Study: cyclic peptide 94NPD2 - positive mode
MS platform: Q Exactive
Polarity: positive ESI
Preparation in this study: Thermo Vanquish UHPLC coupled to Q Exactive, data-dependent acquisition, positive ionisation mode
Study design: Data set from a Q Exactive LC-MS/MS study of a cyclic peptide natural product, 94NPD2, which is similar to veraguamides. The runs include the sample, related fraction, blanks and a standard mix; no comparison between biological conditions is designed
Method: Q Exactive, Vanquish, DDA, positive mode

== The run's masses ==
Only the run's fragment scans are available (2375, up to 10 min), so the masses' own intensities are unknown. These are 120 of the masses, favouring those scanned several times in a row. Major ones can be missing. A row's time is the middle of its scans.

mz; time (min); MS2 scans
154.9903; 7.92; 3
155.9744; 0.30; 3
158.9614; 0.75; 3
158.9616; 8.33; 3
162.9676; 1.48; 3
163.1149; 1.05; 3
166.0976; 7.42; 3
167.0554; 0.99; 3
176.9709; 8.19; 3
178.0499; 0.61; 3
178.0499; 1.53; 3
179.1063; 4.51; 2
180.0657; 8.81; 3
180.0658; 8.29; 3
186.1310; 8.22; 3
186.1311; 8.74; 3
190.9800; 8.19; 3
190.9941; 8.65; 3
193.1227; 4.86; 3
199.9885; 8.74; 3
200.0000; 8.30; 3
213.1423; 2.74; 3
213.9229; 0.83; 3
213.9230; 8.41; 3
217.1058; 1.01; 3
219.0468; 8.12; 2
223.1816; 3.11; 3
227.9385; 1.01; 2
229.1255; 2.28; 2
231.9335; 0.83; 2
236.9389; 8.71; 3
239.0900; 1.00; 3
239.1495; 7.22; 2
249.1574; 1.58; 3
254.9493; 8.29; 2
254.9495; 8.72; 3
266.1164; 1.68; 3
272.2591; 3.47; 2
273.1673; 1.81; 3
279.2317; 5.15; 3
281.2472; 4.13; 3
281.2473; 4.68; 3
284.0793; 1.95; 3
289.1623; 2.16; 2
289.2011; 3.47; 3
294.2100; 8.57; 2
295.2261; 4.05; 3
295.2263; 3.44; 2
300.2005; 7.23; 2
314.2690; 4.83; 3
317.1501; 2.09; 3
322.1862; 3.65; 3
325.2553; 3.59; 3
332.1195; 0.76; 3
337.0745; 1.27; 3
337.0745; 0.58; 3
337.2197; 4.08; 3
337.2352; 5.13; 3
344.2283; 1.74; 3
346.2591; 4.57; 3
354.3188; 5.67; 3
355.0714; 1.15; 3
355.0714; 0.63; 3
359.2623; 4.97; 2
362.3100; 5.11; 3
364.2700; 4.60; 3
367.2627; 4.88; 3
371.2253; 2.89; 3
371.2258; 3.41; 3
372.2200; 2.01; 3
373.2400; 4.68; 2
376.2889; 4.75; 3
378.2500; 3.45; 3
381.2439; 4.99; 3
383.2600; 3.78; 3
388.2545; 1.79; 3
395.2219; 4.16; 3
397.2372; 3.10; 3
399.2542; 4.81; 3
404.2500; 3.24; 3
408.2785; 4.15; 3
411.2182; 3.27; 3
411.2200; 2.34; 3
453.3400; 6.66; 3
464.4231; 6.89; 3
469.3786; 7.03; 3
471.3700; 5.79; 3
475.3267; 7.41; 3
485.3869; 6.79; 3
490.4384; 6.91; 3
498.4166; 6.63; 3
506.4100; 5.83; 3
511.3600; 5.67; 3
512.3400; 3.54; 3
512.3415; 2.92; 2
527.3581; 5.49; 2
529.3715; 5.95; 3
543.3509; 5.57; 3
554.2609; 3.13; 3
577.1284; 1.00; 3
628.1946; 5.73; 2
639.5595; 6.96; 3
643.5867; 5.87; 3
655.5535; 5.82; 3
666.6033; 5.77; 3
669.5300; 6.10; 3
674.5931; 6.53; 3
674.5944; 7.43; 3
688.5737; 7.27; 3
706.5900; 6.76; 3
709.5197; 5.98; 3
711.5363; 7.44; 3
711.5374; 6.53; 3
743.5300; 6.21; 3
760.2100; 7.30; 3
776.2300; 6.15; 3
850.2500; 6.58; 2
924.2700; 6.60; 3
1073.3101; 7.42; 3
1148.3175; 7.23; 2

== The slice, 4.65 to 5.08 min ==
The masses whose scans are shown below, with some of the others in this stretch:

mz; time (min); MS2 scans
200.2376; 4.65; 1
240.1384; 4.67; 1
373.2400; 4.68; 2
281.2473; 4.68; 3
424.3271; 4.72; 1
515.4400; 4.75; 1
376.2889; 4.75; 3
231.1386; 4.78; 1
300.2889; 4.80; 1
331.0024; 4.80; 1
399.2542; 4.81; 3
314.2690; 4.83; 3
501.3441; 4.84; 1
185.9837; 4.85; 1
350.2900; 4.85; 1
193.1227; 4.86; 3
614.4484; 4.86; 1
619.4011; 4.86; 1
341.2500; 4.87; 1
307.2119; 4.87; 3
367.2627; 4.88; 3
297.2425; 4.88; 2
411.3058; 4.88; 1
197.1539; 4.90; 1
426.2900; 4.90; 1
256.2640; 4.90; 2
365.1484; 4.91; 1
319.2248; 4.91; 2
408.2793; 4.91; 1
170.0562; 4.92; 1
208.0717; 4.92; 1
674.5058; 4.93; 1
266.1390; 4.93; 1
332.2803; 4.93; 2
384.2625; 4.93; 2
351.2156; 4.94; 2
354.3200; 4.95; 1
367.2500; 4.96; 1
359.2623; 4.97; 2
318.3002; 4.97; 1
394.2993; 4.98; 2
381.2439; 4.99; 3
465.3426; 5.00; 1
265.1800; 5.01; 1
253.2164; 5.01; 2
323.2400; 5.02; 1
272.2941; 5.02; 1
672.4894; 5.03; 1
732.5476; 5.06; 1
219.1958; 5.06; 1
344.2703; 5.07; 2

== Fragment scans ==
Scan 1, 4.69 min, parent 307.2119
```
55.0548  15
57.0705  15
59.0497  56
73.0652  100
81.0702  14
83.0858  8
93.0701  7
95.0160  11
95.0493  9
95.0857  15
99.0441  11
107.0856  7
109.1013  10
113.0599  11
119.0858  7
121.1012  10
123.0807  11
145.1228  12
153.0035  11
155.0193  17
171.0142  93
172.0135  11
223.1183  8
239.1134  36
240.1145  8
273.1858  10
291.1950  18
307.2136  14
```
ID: Fragments with one fitting formula: 95.0857 C7H11+, 73.0652 C4H9O+, 59.0497 C3H7O+, 57.0705 C4H9+, 55.0548 C4H7+.

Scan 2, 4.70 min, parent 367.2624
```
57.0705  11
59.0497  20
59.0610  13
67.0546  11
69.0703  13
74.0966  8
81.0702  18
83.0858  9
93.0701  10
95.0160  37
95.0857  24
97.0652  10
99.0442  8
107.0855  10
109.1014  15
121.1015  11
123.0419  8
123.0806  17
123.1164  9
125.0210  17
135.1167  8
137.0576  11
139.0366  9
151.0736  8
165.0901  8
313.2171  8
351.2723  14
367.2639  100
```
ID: Fragments with one fitting formula: 109.1014 C8H13+, 95.0857 C7H11+, 81.0702 C6H9+, 59.0610 C2H7N2+, 59.0497 C3H7O+.

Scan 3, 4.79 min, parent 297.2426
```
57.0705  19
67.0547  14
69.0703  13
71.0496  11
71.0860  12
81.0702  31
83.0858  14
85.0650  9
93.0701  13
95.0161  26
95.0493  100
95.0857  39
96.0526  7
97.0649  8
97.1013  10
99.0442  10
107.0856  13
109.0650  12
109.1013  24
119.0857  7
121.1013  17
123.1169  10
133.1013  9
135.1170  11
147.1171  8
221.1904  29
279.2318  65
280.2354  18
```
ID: Ion formula C18H33O3+; adduct and structure open.

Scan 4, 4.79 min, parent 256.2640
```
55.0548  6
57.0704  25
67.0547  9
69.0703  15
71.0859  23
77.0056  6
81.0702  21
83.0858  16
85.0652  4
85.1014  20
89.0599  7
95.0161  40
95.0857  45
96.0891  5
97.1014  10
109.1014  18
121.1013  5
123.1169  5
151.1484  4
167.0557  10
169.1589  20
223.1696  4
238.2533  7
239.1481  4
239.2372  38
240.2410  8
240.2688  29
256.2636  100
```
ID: C16H34NO+; most likely C16H33NO as [M+H]+. No structure assigned.

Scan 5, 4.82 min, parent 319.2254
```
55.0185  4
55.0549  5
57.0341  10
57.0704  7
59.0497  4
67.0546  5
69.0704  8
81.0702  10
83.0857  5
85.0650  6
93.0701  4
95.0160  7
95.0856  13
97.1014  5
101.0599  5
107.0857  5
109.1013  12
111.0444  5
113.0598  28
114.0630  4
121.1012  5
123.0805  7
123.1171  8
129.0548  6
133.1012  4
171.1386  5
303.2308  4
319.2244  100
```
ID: Tentative composition C18H32NaO3+. This ion alone may not settle the call.

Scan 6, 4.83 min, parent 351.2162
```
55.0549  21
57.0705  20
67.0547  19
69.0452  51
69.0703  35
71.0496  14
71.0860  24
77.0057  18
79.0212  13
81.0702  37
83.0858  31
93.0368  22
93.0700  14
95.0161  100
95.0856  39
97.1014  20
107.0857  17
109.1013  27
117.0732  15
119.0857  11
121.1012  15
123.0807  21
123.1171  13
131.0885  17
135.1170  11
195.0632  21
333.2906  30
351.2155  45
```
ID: Fragments with one fitting formula: 95.0856 C7H11+, 83.0858 C6H11+, 81.0702 C6H9+, 69.0703 C5H9+, 69.0452 C3H5N2+.

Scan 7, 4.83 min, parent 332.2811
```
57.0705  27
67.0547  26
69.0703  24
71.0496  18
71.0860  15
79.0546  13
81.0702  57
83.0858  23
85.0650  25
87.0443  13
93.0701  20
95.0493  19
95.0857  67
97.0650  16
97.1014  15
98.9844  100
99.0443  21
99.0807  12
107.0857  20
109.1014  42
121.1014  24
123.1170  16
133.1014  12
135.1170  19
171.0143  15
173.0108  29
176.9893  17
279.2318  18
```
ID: C18H38NO4+; most likely C18H34O4 as [M+NH4]+. No structure assigned.

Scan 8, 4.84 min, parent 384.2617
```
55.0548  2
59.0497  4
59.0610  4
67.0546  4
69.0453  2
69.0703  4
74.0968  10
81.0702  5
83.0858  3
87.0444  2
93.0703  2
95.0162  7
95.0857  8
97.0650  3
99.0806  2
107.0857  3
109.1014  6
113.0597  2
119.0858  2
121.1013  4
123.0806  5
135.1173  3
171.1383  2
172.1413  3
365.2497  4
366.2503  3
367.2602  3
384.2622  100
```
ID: Mass differences fit H2O to 366.2503. Fragments with one fitting formula: 109.1014 C8H13+, 95.0857 C7H11+, 81.0702 C6H9+, 74.0968 C4H12N+, 69.0703 C5H9+.

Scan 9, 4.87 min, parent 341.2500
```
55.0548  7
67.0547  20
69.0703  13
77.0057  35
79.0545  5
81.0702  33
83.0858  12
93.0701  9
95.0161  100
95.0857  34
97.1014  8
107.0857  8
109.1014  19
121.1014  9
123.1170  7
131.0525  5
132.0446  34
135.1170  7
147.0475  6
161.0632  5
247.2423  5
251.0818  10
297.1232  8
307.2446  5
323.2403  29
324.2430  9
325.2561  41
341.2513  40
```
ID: Mass differences fit H2O to 323.2403. Fragments with one fitting formula: 109.1014 C8H13+, 95.0857 C7H11+, 81.0702 C6H9+, 69.0703 C5H9+, 67.0547 C5H7+.

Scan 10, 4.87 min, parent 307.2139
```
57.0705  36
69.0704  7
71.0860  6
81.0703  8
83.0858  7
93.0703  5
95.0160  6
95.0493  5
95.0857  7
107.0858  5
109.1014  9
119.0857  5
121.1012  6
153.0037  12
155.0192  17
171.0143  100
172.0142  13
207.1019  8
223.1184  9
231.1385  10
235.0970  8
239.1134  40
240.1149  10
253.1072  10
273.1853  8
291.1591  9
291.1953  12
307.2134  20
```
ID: Fragments with one fitting formula: 109.1014 C8H13+, 95.0857 C7H11+, 83.0858 C6H11+, 81.0703 C6H9+, 57.0705 C4H9+.

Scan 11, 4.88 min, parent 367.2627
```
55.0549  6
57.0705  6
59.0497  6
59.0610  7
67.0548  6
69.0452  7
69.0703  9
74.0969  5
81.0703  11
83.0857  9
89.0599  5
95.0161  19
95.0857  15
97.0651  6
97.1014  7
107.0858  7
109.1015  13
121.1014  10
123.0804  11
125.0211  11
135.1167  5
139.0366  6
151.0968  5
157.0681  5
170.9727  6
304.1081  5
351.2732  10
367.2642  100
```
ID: Fragments with one fitting formula: 121.1014 C9H13+, 109.1015 C8H13+, 95.0857 C7H11+, 83.0857 C6H11+, 81.0703 C6H9+.

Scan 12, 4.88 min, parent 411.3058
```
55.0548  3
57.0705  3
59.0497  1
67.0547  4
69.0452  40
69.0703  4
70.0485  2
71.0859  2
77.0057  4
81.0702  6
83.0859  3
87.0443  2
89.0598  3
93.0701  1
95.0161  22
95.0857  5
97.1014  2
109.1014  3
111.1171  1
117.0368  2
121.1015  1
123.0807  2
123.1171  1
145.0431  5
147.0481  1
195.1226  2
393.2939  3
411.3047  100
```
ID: Fragments with one fitting formula: 95.0857 C7H11+, 81.0702 C6H9+, 69.0703 C5H9+, 69.0452 C3H5N2+, 67.0547 C5H7+.

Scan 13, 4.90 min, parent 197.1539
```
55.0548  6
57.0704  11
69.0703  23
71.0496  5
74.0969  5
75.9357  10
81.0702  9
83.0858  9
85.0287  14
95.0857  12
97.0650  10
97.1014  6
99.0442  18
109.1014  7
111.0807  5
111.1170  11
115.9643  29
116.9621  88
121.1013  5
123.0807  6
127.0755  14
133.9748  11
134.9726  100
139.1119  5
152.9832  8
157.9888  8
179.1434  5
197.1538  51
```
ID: Ion formula C12H21O2+; adduct and structure open. Some main peaks are unassigned, so the spectrum may be mixed.

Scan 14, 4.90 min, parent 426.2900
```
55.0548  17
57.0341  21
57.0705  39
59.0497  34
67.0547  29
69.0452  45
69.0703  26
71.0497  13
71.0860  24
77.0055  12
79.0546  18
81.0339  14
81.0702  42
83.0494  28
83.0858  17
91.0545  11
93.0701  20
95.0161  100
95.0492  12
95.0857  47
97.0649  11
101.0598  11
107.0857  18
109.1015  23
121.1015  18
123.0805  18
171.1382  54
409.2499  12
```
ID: Fragments with one fitting formula: 95.0857 C7H11+, 81.0702 C6H9+, 69.0452 C3H5N2+, 59.0497 C3H7O+, 57.0705 C4H9+.

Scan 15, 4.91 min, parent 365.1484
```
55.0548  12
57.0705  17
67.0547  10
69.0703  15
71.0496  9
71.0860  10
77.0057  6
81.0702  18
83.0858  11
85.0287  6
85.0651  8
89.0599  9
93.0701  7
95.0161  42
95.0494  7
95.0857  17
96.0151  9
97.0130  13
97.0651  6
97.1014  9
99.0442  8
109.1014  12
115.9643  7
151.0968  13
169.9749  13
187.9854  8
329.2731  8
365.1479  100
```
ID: Fragments with one fitting formula: 95.0857 C7H11+, 81.0702 C6H9+, 69.0703 C5H9+, 57.0705 C4H9+, 55.0548 C4H7+.

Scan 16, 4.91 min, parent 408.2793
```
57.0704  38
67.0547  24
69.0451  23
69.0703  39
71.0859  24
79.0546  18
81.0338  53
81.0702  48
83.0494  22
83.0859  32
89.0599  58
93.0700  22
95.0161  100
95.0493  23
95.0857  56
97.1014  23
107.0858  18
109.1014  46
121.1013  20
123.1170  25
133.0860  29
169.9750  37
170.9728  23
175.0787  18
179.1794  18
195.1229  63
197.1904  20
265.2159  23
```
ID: Fragments with one fitting formula: 109.1014 C8H13+, 95.0857 C7H11+, 89.0599 C4H9O2+, 81.0702 C6H9+, 81.0338 C5H5O+. Ranked ion formulas (unconfirmed): C20H42NO5S+ 0.14.

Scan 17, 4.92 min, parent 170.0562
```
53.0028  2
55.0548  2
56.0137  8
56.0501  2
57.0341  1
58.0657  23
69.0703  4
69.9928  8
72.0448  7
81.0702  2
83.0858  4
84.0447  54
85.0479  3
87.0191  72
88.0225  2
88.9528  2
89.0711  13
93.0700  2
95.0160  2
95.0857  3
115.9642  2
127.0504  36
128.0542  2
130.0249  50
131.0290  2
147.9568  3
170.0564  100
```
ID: Mass differences fit HNCO to 127.0504. C6H8N3O3+; most likely C6H7N3O3 as [M+H]+. No structure assigned.
Structure candidates for C6H7N3O3 [M+H]+, most likely first:
- 6-prop-2-enoxy-1H-1,3,5-triazine-2,4-dione, C=CCOc1nc(=O)[nH]c(=O)[nH]1 (0.12)
- 1-prop-2-enyl-1,3,5-triazinane-2,4,6-trione, C=CCn1c(=O)[nH]c(=O)[nH]c1=O (0.12)
- something else (0.76)

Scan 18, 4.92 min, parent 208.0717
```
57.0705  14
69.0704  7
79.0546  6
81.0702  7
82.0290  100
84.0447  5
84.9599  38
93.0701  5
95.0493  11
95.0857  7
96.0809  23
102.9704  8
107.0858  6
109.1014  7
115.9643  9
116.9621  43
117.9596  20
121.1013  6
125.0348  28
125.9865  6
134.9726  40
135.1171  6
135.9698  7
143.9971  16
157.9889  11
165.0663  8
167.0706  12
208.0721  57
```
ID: Tentative composition C9H10N3O3+.

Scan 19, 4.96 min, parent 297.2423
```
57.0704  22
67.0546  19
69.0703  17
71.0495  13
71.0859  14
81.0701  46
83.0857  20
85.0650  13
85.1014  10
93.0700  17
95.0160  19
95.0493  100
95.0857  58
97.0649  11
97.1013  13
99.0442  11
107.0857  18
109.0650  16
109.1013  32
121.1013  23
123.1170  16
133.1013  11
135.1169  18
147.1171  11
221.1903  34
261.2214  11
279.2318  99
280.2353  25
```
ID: Comes out with scan 7, and together they fit one molecule, C18H34O4, as [M+NH4]+ there and [M+H-H2O]+ here. So this ion is probably C18H33O3+.

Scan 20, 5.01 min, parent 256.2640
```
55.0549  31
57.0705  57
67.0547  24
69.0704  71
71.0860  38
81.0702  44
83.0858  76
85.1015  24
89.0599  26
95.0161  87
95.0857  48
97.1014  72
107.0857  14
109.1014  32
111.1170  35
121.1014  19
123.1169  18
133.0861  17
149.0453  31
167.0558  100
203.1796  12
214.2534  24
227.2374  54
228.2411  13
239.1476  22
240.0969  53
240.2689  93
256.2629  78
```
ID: Mass differences fit C2H2O to 214.2534. C16H34NO+; most likely C16H33NO as [M+H]+. No structure assigned.

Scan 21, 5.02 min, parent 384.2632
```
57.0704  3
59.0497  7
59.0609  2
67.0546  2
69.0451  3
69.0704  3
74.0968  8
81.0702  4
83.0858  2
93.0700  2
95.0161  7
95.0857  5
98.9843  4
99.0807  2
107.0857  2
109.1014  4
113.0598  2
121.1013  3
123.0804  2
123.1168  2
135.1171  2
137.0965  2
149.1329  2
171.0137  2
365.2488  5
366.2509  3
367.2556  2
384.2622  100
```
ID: Fragments with one fitting formula: 109.1014 C8H13+, 95.0857 C7H11+, 81.0702 C6H9+, 74.0968 C4H12N+, 59.0497 C3H7O+.

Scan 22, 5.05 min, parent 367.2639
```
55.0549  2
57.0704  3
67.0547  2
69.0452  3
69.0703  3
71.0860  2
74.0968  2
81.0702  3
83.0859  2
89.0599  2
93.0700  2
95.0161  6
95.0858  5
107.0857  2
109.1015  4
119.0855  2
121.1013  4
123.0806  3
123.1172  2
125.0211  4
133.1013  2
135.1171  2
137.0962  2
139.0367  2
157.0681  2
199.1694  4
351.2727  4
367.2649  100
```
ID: Fragments with one fitting formula: 121.1013 C9H13+, 109.1015 C8H13+, 95.0858 C7H11+, 81.0702 C6H9+, 69.0452 C3H5N2+.

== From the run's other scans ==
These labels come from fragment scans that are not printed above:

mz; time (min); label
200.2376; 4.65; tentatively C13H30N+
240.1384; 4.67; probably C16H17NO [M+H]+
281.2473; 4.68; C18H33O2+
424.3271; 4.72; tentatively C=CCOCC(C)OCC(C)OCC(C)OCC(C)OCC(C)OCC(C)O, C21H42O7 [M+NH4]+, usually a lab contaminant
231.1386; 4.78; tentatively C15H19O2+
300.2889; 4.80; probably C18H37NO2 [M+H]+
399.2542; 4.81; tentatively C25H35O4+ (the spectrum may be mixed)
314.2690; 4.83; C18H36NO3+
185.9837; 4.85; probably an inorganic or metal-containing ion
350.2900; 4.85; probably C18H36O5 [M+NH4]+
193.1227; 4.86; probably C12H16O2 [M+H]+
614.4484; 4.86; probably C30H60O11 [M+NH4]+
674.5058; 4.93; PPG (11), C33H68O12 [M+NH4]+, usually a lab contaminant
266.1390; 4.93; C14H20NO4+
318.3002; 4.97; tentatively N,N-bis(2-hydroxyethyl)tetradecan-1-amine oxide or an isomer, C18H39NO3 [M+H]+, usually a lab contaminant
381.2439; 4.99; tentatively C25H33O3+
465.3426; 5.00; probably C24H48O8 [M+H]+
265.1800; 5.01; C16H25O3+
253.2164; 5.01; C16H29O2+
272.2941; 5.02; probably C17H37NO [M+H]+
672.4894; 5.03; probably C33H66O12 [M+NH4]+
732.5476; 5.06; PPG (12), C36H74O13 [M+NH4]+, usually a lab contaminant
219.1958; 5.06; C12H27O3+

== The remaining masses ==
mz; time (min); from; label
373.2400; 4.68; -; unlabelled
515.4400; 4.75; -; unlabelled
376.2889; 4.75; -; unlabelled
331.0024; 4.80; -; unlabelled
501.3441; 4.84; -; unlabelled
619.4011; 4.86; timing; probably [M+Na]+ of the molecule that gives 614.4484 (C30H60O11)
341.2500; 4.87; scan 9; unlabelled
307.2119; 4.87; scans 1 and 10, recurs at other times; unlabelled (perhaps background, or a peak's tail)
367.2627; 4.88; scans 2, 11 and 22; unlabelled
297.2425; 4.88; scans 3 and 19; C18H33O3+
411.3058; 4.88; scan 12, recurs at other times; unlabelled (perhaps background, or a peak's tail)
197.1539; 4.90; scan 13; probably C12H21O2+ (the spectrum may be mixed)
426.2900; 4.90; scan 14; unlabelled
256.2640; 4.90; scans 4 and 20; probably C16H33NO [M+H]+
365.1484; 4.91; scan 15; unlabelled
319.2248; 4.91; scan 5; tentatively C18H32NaO3+
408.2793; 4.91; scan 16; unlabelled
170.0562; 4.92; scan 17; probably C6H7N3O3 [M+H]+
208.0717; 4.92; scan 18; tentatively C9H10N3O3+
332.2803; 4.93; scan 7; probably C18H34O4 [M+NH4]+
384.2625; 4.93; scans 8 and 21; unlabelled
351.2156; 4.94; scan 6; unlabelled
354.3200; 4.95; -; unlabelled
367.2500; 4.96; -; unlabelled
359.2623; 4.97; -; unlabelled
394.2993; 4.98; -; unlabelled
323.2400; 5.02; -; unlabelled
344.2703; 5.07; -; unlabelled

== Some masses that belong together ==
- At 4.86 min, 2 masses probably come from one molecule, C30H60O11: 614.4484 [M+NH4]+ and 619.4011 [M+Na]+.